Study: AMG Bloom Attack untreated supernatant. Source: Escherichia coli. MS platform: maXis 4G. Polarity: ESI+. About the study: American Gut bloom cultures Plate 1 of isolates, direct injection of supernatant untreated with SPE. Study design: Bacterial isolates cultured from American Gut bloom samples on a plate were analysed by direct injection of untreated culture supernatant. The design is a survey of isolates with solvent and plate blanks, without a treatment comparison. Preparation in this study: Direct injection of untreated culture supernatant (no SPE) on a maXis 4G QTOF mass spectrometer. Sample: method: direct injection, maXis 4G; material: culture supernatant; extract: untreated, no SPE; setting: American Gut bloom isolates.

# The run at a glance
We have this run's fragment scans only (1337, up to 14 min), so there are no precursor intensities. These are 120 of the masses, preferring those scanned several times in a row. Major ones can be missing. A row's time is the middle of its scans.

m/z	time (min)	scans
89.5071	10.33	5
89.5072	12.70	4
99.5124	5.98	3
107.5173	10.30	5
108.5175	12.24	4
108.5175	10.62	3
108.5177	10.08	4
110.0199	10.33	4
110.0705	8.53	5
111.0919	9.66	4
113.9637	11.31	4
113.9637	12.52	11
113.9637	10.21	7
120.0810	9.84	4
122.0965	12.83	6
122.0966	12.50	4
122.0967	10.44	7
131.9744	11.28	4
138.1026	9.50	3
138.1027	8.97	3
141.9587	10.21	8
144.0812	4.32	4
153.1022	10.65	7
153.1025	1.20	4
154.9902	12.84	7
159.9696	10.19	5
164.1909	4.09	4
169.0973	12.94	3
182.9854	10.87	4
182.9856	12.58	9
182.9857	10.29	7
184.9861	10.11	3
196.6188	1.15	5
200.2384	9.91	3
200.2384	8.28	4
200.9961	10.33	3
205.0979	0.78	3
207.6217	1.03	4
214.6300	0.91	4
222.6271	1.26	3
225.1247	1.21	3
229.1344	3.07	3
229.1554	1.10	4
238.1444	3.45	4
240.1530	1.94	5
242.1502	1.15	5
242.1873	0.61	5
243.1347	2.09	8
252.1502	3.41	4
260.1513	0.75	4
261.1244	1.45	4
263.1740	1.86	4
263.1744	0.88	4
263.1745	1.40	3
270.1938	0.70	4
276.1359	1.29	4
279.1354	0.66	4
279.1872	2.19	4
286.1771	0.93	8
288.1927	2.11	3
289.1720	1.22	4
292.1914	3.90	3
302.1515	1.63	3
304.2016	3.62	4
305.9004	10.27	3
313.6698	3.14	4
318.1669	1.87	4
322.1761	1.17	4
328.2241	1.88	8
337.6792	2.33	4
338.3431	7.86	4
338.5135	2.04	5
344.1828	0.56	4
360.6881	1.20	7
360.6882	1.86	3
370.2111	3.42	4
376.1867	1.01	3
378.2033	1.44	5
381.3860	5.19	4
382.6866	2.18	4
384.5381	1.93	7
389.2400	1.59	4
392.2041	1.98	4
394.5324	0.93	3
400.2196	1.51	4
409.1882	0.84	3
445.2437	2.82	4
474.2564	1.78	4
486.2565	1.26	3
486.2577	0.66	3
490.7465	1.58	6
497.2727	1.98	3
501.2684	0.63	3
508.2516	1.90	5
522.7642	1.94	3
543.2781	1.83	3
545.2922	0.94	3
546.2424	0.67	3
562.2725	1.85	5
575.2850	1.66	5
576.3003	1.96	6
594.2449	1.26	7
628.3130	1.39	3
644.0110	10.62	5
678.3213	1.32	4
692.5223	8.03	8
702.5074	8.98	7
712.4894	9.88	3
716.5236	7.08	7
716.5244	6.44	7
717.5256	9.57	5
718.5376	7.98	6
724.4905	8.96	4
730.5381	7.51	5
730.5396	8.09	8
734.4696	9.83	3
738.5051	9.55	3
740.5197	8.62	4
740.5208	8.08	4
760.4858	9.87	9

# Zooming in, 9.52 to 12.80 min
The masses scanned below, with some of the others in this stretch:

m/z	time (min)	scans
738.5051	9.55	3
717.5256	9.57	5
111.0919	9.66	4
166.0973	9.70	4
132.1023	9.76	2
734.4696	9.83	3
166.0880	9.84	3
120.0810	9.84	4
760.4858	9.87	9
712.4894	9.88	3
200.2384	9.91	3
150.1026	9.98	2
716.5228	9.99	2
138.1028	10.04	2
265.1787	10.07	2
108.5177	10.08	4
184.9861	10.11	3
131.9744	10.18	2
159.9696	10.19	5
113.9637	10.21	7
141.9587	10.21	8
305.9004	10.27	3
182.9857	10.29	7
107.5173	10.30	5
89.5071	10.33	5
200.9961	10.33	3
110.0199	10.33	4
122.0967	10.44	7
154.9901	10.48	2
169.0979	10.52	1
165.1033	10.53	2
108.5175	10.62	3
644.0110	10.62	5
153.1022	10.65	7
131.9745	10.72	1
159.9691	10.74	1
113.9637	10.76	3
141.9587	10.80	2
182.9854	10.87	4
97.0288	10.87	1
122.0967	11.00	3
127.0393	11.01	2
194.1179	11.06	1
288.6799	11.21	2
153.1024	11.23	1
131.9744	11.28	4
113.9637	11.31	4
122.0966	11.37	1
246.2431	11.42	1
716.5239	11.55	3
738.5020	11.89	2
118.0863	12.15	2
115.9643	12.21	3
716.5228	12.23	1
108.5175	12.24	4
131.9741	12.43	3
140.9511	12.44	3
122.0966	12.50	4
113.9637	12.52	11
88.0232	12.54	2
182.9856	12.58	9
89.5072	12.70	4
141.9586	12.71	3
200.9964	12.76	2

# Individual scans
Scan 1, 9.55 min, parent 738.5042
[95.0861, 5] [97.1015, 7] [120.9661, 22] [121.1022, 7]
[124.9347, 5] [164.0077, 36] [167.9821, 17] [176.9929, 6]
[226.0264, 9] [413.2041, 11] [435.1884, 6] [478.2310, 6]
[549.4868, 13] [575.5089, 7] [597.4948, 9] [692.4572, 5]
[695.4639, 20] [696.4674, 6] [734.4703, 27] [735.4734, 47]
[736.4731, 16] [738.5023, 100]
Composition C39H74NNaO8P+; not identified further.

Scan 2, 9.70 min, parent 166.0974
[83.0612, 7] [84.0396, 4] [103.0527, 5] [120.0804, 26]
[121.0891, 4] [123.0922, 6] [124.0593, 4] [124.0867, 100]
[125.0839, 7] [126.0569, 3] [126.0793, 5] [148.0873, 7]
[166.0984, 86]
Ion C8H12N3O+, likely [M+H]+ of C8H11N3O; structure open. Estimated probability 0.86.
Peak formulas, by exact mass: 83.0612: C4H7N2+ (C4H5NO lost); 123.0922: C7H11N2+ (HNCO lost); 124.0867: C6H10N3+ (C2H2O lost); 148.0873: C8H10N3+ (H2O lost); 166.0984: C8H12N3O+ (precursor)

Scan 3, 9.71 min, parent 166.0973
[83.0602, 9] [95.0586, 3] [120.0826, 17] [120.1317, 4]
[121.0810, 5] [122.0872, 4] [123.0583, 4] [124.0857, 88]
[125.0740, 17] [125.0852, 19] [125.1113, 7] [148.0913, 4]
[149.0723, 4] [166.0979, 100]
Composition C8H12N3O+; not identified further. This scan alone may not settle the call.

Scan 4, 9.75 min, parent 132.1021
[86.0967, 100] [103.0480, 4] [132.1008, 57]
Ion C6H14NO2+, likely [M+H]+ of C6H13NO2; structure open. Estimated probability 0.89. Likely class: Carboxylic acids and derivatives.
Peak formulas, by exact mass: 86.0967: C5H12N+ (CH2O2 lost); 132.1008: C6H14NO2+ (precursor)

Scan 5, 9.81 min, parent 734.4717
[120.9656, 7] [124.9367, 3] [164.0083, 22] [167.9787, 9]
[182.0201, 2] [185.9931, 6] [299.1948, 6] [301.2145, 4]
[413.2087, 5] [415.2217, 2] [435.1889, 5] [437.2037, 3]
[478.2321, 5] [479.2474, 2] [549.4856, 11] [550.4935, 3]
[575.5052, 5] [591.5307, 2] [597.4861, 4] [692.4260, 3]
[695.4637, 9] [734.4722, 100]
Mass differences fit C3H6 to 692.4260.

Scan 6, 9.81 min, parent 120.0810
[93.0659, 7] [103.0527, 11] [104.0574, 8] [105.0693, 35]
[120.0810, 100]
Composition C8H10N+; not identified further. This scan alone may not settle the call.

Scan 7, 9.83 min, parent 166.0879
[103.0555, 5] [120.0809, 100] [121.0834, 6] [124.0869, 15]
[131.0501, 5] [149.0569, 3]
Formula only (level 4): ion C9H12NO2+; adduct uncertain.
Peak formulas, by exact mass: 120.0809: C8H10N+ (CH2O2 lost); 131.0501: C9H7O+ (H2O + NH3 lost)

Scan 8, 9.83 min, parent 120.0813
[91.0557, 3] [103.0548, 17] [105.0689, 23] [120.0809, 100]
Composition C8H10N+; not identified further.

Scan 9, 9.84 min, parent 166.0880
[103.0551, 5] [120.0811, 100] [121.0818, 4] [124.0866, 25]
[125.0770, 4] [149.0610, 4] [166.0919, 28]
Mass differences fit CH2O2 to 120.0811. Small ions: 120.0811 C8H10N+. Often a marker: 120.0811 (phenylalanine immonium); isomers are possible.

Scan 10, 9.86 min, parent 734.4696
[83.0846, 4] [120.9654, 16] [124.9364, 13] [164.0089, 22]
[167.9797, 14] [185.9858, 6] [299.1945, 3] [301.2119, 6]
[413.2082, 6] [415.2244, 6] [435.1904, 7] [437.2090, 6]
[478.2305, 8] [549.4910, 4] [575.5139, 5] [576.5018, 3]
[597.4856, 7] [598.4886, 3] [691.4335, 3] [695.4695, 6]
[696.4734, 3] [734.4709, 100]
Small ions: 83.0846 C6H11+.

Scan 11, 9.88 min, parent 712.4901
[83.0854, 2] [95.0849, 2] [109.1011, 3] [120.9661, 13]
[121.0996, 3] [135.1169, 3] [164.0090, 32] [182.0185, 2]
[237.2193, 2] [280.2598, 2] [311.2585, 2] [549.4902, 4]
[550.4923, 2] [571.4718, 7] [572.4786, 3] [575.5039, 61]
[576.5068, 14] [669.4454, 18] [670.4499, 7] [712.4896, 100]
Ion C37H72NNaO8P+, likely [M+Na]+ of C37H72NO8P; structure open. Estimated probability 0.92. Likely class: Glycerophospholipids.
Peak formulas, by exact mass: 109.1011: C8H13+; 135.1169: C10H15+; 164.0090: C2H8NNaO4P+; 280.2598: C16H35NNaO+; 549.4902: C35H65O4+ (C2H7NNaO4P lost); 571.4718: C35H64NaO4+ (C2H8NO4P lost); 669.4454: C35H67NaO8P+ (C2H5N lost); 712.4896: C37H72NNaO8P+ (precursor)

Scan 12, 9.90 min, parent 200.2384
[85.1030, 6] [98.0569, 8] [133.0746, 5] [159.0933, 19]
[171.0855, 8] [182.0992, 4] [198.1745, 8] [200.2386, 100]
Best ion formula, uncertain: C13H30N+. This scan alone may not settle the call.

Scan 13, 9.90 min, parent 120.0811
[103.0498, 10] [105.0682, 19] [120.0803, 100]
Best ion formula, uncertain: C8H10N+. This scan alone may not settle the call.

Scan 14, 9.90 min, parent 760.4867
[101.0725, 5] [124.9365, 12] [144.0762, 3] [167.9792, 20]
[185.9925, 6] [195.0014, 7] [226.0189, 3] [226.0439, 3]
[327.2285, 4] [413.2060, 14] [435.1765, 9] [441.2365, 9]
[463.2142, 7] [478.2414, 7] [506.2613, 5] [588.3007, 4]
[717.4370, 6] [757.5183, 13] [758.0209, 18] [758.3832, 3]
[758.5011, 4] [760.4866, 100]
Small ions: 144.0762 C5H10N3O2+.

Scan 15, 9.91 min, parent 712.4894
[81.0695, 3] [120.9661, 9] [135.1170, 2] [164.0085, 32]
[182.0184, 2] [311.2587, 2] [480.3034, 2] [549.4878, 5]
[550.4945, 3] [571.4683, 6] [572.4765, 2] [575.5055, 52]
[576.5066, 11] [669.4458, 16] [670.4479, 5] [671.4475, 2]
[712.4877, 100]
Ion C37H72NNaO8P+, likely [M+Na]+ of C37H72NO8P; structure open. Estimated probability 0.92. Likely class: Glycerophospholipids.
Peak formulas, by exact mass: 81.0695: C6H9+; 164.0085: C2H8NNaO4P+; 571.4683: C35H64NaO4+ (C2H8NO4P lost); 669.4458: C35H67NaO8P+ (C2H5N lost); 712.4877: C37H72NNaO8P+ (precursor)

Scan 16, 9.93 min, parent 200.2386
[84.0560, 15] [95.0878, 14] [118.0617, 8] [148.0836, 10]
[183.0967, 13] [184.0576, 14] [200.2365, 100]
Best ion formula, uncertain: C13H30N+. This scan alone may not settle the call.

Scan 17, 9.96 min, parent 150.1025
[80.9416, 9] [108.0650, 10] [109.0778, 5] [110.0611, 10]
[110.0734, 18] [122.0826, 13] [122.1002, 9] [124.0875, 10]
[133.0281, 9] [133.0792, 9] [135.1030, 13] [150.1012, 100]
Best ion formula, uncertain: C8H12N3+. This scan alone may not settle the call.

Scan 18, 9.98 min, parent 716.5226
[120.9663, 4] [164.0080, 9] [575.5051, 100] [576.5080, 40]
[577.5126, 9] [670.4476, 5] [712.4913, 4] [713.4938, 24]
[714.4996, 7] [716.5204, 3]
Lipid: PE 34:2 (C39H74NO8P, [M+H]+).
Peak formulas, by exact mass: 575.5051: C37H67O4+ (C2H8NO4P lost); 716.5204: C39H75NO8P+ (precursor)

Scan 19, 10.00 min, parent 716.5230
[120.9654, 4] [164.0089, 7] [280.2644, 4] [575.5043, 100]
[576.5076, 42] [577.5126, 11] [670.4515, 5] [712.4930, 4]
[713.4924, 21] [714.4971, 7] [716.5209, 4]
Lipid: PE 34:2 (C39H74NO8P, [M+H]+).
Peak formulas, by exact mass: 280.2644: C18H34NO+; 575.5043: C37H67O4+ (C2H8NO4P lost); 716.5209: C39H75NO8P+ (precursor)

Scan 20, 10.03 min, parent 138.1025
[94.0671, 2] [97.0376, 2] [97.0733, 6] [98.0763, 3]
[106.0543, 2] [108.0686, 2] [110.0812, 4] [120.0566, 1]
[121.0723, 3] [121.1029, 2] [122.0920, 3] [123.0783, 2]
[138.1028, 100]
Composition C7H12N3+; not identified further.

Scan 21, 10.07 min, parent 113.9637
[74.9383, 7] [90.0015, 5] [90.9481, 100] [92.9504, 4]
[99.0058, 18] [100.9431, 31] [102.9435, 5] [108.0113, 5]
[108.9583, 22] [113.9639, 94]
Likely inorganic or metal-containing ion. Estimated probability 0.80.

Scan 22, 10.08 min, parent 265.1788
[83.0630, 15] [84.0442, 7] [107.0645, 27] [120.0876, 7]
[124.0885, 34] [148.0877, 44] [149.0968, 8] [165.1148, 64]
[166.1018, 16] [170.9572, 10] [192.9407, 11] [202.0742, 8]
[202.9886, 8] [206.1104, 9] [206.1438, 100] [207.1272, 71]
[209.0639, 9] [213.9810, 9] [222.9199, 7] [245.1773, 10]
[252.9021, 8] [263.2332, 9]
Small ions: 149.0968 C10H13O+.

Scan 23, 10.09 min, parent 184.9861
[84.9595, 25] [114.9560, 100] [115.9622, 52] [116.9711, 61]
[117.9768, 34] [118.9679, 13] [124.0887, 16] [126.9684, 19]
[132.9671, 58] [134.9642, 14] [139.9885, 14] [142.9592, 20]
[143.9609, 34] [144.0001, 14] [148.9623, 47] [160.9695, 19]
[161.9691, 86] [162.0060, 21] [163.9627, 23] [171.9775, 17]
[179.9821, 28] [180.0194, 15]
Likely inorganic or metal-containing ion. Estimated probability 0.80.

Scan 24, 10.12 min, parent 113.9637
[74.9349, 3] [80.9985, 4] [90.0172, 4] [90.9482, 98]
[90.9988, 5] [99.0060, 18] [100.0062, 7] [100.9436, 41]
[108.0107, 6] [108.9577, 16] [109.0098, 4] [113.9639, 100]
Likely inorganic or metal-containing ion. Estimated probability 0.80.

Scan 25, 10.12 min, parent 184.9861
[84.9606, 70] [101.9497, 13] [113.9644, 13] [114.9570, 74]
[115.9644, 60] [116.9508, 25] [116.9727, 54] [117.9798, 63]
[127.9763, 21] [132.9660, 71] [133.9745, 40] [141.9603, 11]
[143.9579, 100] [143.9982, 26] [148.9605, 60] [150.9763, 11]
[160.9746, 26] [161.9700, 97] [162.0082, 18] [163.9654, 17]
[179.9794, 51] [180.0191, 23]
Likely inorganic or metal-containing ion. Estimated probability 0.80.

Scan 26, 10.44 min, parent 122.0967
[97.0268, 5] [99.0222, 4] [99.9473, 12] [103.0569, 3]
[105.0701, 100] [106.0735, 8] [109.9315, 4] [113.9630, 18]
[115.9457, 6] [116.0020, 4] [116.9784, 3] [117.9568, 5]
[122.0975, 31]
Composition C8H12N+; not identified further. Estimated probability 0.98. Likely class: Benzene and substituted derivatives.
Peak formulas, by exact mass: 105.0701: C8H9+ (NH3 lost); 122.0975: C8H12N+ (precursor)

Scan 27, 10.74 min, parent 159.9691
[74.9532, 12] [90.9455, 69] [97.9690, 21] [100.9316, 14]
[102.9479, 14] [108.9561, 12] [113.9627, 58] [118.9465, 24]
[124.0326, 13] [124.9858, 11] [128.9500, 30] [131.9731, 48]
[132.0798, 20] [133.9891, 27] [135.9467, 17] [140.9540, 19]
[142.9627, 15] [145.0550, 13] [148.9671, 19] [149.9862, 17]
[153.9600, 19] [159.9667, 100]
Mass differences fit CO to 131.9731, CH2O2 to 113.9627.

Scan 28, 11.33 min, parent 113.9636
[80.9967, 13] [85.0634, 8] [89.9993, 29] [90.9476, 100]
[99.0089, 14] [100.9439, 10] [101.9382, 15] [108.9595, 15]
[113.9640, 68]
Likely inorganic or metal-containing ion. Estimated probability 0.80.

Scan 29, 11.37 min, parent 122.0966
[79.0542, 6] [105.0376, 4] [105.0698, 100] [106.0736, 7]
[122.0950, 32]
Composition C8H12N+; not identified further. Estimated probability 1.00. Likely class: Benzene and substituted derivatives.
Peak formulas, by exact mass: 79.0542: C6H7+ (C2H5N lost); 105.0698: C8H9+ (NH3 lost)

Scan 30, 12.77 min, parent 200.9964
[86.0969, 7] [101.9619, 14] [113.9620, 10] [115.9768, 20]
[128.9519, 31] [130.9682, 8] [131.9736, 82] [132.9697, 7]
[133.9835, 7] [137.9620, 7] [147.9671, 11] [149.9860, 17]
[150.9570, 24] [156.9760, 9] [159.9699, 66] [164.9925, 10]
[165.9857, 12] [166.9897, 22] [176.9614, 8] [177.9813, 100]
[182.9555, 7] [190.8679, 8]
Likely inorganic or metal-containing ion. This scan alone may not settle the call. Estimated probability 0.78.

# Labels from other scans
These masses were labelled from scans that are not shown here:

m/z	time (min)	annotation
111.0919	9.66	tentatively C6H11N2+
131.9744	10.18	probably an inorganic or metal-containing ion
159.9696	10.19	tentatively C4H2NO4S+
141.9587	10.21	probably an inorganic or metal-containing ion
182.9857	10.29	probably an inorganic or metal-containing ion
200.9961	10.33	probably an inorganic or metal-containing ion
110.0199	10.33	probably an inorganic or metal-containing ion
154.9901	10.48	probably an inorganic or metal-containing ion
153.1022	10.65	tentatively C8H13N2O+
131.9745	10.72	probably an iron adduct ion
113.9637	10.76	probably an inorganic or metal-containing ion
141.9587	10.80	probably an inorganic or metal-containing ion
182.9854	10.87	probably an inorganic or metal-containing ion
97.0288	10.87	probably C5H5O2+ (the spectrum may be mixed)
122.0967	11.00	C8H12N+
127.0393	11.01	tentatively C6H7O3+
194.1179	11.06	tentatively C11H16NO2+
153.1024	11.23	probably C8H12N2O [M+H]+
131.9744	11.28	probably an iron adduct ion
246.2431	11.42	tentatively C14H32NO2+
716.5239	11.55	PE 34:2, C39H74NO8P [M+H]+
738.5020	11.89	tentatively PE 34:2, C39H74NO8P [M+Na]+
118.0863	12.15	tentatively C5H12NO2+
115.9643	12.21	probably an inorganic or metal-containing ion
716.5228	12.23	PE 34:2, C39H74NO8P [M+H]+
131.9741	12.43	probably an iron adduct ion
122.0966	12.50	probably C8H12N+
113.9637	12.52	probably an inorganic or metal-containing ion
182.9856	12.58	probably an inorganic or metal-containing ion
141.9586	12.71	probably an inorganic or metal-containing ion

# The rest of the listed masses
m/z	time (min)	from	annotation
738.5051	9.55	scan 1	probably C39H74NNaO8P+
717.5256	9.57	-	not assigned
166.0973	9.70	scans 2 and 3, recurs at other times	probably C8H11N3O [M+H]+ (perhaps background, or a peak's tail)
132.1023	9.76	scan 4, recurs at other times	probably C6H13NO2 [M+H]+ (perhaps background, or a peak's tail)
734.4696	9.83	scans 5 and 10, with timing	probably [M+2Na-H]+ of the molecule that gives 712.4894 (C37H72NO8P)
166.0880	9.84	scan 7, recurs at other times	C9H12NO2+ (perhaps background, or a peak's tail)
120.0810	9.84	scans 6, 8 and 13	probably C8H10N+
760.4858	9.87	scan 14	not assigned
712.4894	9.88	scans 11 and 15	probably C37H72NO8P [M+Na]+
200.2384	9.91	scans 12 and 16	tentatively C13H30N+
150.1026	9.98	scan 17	tentatively C8H12N3+
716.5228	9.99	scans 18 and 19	PE 34:2, C39H74NO8P [M+H]+
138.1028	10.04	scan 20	probably C7H12N3+
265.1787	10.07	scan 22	not assigned
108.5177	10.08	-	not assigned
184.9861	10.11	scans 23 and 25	probably an inorganic or metal-containing ion
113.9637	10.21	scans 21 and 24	probably an inorganic or metal-containing ion
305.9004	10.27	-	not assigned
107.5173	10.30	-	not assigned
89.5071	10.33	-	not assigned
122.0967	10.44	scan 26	C8H12N+
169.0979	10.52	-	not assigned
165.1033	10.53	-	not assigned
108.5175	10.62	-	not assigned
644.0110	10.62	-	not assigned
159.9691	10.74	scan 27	not assigned
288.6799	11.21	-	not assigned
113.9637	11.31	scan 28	probably an inorganic or metal-containing ion
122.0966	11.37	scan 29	C8H12N+
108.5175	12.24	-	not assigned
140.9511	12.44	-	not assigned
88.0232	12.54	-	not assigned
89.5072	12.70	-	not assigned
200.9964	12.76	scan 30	probably an inorganic or metal-containing ion

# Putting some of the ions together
- At 9.88 min, 2 masses probably come from one molecule, C37H72NO8P: 712.4894 [M+Na]+ and 734.4696 [M+2Na-H]+.